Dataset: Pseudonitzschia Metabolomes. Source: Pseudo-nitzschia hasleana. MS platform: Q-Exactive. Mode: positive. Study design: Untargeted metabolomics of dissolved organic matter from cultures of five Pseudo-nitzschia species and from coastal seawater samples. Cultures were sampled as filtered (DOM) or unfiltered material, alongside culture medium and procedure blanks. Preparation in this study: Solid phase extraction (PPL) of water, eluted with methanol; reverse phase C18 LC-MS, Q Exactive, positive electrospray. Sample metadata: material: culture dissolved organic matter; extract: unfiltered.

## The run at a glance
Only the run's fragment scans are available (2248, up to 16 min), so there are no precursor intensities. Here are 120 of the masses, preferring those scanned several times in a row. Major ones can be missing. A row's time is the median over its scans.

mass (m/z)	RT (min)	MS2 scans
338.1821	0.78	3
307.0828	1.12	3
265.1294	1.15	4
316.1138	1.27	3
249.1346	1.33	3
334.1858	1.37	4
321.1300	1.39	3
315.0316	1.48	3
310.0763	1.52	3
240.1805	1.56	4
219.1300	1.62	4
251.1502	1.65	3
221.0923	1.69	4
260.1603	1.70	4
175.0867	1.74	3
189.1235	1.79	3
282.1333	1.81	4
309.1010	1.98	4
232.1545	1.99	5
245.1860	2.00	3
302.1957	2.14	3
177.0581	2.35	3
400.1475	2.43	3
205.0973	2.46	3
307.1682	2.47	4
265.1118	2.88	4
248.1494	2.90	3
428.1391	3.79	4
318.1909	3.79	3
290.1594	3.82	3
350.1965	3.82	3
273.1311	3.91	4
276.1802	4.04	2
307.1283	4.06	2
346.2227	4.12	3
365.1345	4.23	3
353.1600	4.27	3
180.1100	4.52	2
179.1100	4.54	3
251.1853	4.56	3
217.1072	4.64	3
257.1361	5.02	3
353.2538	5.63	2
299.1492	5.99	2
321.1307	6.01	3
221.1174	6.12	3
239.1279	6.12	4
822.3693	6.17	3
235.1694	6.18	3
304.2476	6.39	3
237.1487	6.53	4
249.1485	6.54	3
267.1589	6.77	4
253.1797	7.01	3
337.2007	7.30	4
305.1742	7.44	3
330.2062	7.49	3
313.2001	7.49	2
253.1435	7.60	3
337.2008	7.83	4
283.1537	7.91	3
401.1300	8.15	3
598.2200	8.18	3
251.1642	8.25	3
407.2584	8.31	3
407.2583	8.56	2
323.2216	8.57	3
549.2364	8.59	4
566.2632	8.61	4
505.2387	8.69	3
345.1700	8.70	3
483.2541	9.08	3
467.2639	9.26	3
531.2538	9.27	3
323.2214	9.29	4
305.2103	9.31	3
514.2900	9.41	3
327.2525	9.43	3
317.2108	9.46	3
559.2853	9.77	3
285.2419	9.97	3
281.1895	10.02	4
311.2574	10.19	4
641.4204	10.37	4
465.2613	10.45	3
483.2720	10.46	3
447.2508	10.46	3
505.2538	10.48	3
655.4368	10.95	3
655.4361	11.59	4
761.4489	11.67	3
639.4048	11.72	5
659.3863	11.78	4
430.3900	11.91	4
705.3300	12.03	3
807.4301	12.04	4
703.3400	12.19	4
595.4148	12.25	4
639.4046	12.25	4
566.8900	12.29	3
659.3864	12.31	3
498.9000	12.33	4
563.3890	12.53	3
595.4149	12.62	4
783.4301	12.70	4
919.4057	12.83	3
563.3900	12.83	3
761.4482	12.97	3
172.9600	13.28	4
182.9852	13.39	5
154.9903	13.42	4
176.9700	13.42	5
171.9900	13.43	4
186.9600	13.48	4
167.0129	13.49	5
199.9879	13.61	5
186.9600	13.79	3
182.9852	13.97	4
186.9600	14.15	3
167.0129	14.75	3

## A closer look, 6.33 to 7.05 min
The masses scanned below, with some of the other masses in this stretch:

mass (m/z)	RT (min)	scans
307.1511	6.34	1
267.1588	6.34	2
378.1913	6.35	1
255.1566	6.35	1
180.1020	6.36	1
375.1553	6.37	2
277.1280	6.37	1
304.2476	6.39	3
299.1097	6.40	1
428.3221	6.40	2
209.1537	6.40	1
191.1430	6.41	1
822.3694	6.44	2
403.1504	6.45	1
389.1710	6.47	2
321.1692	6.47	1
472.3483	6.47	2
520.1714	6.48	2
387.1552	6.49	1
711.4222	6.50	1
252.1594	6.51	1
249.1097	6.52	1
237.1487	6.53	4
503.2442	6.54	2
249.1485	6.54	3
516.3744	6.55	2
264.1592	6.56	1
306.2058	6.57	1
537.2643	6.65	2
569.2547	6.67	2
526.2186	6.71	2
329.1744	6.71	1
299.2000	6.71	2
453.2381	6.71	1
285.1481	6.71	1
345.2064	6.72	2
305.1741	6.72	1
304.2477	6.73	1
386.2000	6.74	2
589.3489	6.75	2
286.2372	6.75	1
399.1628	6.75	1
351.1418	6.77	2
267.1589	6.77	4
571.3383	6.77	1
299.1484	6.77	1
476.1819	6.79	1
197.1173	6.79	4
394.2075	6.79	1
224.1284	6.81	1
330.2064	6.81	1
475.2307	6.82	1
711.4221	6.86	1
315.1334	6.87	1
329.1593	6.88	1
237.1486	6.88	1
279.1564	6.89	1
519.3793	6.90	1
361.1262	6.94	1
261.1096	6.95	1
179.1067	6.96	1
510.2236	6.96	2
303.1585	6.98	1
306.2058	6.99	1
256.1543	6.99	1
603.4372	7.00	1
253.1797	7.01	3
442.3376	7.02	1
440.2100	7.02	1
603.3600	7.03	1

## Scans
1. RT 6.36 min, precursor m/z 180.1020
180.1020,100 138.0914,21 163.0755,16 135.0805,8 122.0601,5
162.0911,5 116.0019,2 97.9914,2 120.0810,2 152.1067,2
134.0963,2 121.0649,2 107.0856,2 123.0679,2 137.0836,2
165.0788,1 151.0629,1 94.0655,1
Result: Peaks explained: 163.0755 C10H11O2+, 138.0914 C8H12NO+, 135.0805 C9H11O+, 122.0601 C7H8NO+. Likely formula C10H13NO2 ([M+H]+, ion C10H14NO2+).

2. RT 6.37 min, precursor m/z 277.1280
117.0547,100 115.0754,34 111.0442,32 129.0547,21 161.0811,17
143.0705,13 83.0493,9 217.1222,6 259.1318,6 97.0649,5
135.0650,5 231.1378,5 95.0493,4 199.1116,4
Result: Likely formula C12H20O7 ([M+H]+, ion C12H21O7+).

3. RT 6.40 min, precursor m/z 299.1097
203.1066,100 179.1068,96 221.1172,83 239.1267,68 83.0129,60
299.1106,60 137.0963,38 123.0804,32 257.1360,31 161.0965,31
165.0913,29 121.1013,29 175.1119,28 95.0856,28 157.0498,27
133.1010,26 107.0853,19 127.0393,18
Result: Appears at about the same time as scan 2, and together they fit one molecule, C12H20O7, as [M+H]+ there and [M+Na]+ here. That would make the ion C12H20NaO7+.

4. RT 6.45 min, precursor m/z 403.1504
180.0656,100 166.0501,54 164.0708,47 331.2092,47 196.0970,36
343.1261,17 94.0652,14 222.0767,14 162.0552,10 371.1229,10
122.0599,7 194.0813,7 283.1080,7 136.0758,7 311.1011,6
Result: Fragment formulas: 180.0656 C9H10NO3+, 166.0501 C8H8NO3+. Likely formula C20H22N2O7 ([M+H]+, ion C20H23N2O7+).

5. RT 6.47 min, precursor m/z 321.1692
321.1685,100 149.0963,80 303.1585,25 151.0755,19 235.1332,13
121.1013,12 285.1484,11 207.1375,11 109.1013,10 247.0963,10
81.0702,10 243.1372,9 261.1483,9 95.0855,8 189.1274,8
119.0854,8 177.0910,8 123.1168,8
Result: Fragments: 303.1585 C18H23O4+, 149.0963 C10H13O+. Composition C18H25O5+; not identified further.

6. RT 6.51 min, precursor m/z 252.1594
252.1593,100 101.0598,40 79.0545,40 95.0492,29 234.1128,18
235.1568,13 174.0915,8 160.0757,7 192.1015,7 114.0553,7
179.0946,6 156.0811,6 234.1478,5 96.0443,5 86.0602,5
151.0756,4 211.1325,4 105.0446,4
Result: Composition C14H22NO3+; not identified further.

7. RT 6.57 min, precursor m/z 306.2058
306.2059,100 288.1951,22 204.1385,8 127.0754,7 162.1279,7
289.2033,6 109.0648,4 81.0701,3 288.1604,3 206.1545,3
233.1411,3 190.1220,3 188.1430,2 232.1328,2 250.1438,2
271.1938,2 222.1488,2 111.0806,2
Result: Likely formula C18H27NO3 ([M+H]+, ion C18H28NO3+).

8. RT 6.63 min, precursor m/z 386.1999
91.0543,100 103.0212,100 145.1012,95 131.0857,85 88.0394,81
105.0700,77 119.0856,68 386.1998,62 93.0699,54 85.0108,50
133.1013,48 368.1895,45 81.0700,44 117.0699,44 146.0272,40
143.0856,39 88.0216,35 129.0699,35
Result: Assigned product ions: 103.0212 C4H7OS+, 91.0543 C7H7+. Ion formula probably C19H32NO5S+.

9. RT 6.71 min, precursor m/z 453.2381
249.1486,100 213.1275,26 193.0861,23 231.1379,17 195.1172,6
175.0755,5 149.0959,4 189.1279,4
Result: Composition C26H33N2O5+; not identified further.

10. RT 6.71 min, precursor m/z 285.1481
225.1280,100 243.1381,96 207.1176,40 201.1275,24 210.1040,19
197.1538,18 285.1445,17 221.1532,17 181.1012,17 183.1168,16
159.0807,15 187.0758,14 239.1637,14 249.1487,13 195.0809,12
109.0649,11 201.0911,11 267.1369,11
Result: Composition C18H21O3+; not identified further.

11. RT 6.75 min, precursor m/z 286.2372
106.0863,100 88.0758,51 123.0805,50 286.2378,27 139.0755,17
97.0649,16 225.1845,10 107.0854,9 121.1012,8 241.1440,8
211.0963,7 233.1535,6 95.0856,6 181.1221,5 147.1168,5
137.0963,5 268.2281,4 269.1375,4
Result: Composition C16H32NO3+; not identified further.

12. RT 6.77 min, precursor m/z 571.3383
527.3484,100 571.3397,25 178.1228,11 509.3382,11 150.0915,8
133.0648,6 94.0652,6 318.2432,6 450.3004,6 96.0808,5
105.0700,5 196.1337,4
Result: Peaks explained: 527.3484 C31H47N2O5+, 509.3382 C31H45N2O4+, 178.1228 C11H16NO+. Likely formula C32H46N2O7 ([M+H]+, ion C32H47N2O7+).

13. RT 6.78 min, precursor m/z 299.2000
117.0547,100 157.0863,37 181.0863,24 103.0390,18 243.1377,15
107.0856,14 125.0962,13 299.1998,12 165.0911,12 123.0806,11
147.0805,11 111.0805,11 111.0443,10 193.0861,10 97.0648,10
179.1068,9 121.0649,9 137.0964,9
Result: Neutral losses: C4H8 to 243.1377. Ion formula probably C20H27O2+. This scan alone may not settle the call. Much of the strong signal is not assigned to this ion.

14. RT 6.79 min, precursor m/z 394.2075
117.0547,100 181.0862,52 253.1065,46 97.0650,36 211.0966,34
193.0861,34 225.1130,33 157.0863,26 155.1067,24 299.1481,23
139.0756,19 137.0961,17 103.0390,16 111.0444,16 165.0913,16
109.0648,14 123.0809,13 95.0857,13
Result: Ion formula probably C17H32NO9+. This ion alone may not settle the call.

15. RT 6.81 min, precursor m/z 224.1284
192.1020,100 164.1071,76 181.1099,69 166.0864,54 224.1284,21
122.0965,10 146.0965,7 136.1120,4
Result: Composition C12H18NO3+; not identified further.

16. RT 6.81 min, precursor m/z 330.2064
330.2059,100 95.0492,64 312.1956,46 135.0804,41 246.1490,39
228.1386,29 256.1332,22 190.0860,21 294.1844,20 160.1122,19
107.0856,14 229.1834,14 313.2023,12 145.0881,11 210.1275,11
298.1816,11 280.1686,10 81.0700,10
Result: Composition C20H28NO3+; not identified further.

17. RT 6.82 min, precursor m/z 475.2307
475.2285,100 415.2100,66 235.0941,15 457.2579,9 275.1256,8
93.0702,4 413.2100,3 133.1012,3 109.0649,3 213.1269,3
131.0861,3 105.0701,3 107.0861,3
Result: Likely formula C24H36O8 ([M+Na]+, ion C24H36NaO8+).

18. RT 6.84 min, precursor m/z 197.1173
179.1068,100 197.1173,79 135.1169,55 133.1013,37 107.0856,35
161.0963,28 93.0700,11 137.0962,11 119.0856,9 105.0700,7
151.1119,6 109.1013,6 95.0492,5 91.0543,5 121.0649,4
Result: Assigned ions: 179.1068 C11H15O2+, 135.1169 C10H15+, 133.1013 C10H13+, 107.0856 C8H11+. Loliolide, C11H16O3, [M+H]+, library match (level 2). SMILES C12=CC(=O)OC1(C)CC(O)CC2(C)C

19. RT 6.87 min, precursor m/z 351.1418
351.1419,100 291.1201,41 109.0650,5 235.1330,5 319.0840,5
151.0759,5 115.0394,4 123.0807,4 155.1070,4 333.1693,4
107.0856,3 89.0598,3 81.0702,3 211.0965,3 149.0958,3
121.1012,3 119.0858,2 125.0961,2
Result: Likely formula C16H24O7 ([M+Na]+, ion C16H24NaO7+).

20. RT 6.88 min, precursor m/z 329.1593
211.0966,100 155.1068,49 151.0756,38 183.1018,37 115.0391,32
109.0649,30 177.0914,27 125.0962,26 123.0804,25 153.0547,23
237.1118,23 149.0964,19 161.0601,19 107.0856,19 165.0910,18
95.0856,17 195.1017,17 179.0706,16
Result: Likely formula C16H24O7 ([M+H]+, ion C16H25O7+).

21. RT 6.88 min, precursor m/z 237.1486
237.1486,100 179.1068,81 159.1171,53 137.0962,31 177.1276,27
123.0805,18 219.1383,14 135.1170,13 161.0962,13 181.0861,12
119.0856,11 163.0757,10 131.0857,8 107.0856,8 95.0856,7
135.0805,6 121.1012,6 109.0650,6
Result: Likely formula C14H20O3 ([M+H]+, ion C14H21O3+).
Structure candidates for C14H20O3 [M+H]+, most likely first:
  CC(=O)C=C(C)C12OOC(C=C1C)CC2(C)C 0.39
  CC(=O)C=C(C)C12OC1(C)C1OC1CC2(C)C 0.07
  CC(=O)C=CC12OC1(C)C1(CCC2(C)C)CO1 0.05
  other 0.49

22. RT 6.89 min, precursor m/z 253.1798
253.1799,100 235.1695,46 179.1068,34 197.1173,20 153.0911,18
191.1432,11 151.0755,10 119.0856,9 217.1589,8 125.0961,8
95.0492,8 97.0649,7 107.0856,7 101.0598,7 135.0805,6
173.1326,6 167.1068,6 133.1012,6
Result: Fragments: 235.1695 C15H23O2+, 197.1173 C11H17O3+, 179.1068 C11H15O2+. Likely formula C15H24O3 ([M+H]+, ion C15H25O3+).

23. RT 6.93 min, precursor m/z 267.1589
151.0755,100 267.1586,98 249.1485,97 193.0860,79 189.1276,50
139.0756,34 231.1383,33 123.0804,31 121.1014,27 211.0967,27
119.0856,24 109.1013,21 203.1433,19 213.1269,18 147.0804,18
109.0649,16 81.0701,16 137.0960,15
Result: Assigned ions: 249.1485 C15H21O3+, 231.1383 C15H19O2+, 193.0860 C11H13O3+, 189.1276 C13H17O+, 151.0755 C9H11O2+, 139.0756 C8H11O2+. Composition C15H23O4+; not identified further.

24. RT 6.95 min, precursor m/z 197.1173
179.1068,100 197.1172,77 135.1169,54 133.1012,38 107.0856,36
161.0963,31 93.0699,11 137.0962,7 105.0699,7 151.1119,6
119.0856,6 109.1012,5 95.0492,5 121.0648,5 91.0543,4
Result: Loliolide, C11H16O3, [M+H]+, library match (level 2). SMILES CC1(C)CC(O)CC2(C)OC(=O)C=C12. (Organoheterocyclic compounds / Benzofurans)

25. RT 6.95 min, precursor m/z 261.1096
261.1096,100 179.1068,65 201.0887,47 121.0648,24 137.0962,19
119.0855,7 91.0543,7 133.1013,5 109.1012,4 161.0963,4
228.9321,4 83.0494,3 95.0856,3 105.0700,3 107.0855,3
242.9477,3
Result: Likely formula C13H18O4 ([M+Na]+, ion C13H18NaO4+).

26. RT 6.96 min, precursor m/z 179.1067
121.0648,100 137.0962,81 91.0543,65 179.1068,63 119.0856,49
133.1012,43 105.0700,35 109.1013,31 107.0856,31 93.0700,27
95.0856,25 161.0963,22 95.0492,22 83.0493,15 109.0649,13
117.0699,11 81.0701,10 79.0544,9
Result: Composition C11H15O2+; not identified further.

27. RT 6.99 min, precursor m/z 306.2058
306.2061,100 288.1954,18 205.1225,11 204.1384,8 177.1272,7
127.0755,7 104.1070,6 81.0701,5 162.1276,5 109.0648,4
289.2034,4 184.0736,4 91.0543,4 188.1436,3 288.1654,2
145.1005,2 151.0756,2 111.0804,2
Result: Composition C18H28NO3+; not identified further.

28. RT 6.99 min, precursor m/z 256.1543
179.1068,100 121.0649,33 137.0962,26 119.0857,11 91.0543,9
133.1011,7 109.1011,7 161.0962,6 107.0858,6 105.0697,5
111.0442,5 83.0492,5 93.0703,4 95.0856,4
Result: Comes out with scan 25, and the two masses fit one molecule, C13H18O4, as [M+Na]+ there and [M+NH4]+ here. So this ion is probably C13H22NO4+.

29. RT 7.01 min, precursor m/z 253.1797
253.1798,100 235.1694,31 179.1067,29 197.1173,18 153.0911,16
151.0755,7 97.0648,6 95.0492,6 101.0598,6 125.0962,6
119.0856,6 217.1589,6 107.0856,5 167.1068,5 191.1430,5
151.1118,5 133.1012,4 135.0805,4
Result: Likely formula C15H24O3 ([M+H]+, ion C15H25O3+).

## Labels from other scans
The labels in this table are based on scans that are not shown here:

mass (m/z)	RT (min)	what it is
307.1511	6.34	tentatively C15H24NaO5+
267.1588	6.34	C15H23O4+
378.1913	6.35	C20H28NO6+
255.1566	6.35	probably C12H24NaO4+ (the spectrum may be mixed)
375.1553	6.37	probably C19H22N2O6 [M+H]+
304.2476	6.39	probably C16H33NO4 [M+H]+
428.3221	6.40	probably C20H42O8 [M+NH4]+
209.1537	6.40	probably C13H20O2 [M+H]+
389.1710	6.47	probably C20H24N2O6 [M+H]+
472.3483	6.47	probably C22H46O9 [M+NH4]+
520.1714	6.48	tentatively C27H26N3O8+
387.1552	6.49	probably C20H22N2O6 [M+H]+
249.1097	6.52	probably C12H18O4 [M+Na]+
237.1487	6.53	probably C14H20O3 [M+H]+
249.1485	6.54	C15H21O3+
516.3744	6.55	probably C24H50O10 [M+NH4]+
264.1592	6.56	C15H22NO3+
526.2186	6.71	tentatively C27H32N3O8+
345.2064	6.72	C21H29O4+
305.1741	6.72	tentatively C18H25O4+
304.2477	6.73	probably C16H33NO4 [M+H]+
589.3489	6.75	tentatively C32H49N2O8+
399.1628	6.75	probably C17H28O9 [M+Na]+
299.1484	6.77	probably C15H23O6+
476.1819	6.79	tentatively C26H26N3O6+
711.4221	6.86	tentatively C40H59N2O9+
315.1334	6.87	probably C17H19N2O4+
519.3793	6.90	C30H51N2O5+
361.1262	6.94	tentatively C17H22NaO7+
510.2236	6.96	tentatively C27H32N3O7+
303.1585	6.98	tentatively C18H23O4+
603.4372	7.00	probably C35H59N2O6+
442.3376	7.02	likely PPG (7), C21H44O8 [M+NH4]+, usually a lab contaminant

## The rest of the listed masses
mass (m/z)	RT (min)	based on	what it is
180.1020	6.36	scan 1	probably C10H13NO2 [M+H]+
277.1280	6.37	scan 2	probably C12H20O7 [M+H]+
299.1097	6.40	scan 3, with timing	probably [M+Na]+ of the molecule that gives 277.1280 (C12H20O7)
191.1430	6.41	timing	probably [M+H-H2O]+ of the molecule that gives 209.1537 (C13H20O2)
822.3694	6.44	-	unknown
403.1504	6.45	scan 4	probably C20H22N2O7 [M+H]+
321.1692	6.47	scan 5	C18H25O5+
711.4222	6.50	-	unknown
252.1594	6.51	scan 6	C14H22NO3+
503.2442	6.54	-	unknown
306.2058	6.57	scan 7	probably C18H27NO3 [M+H]+
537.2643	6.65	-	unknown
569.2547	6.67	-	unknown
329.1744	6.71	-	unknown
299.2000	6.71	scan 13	tentatively C20H27O2+ (the spectrum may be mixed)
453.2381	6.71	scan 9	C26H33N2O5+
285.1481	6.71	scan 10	C18H21O3+
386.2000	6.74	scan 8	tentatively C19H32NO5S+
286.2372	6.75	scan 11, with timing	probably [M+H-H2O]+ of the molecule that gives 304.2477 (C16H33NO4)
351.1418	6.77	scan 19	probably C16H24O7 [M+Na]+
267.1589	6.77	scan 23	C15H23O4+
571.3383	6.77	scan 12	probably C32H46N2O7 [M+H]+
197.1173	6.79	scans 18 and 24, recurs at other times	putatively Loliolide, C11H16O3 [M+H]+ (perhaps background, or a peak's tail)
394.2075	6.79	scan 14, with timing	probably [M+NH4]+ of the molecule that gives 399.1628 (C17H28O9)
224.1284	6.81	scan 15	C12H18NO3+
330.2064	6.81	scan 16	C20H28NO3+
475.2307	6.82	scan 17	probably C24H36O8 [M+Na]+
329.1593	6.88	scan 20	probably C16H24O7 [M+H]+
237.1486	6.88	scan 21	probably C14H20O3 [M+H]+
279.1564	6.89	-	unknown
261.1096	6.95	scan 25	probably C13H18O4 [M+Na]+
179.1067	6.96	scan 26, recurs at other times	C11H15O2+ (perhaps background, or a peak's tail)
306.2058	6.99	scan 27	C18H28NO3+
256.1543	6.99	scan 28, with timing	probably [M+NH4]+ of the molecule that gives 261.1096 (C13H18O4)
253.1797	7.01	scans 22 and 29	probably C15H24O3 [M+H]+
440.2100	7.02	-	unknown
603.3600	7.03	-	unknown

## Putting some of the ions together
- At 6.37 min, 2 masses probably come from one molecule, C12H20O7: 277.1280 [M+H]+ and 299.1097 [M+Na]+.
- At 6.40 min, 2 masses probably come from one molecule, C13H20O2: 209.1537 [M+H]+ and 191.1430 [M+H-H2O]+.
- At 6.73 min, 2 masses probably come from one molecule, C16H33NO4: 304.2477 [M+H]+ and 286.2372 [M+H-H2O]+.
- At 6.75 min, 2 masses probably come from one molecule, C17H28O9: 399.1628 [M+Na]+ and 394.2075 [M+NH4]+.
- At 6.95 min, 2 masses probably come from one molecule, C13H18O4: 261.1096 [M+Na]+ and 256.1543 [M+NH4]+.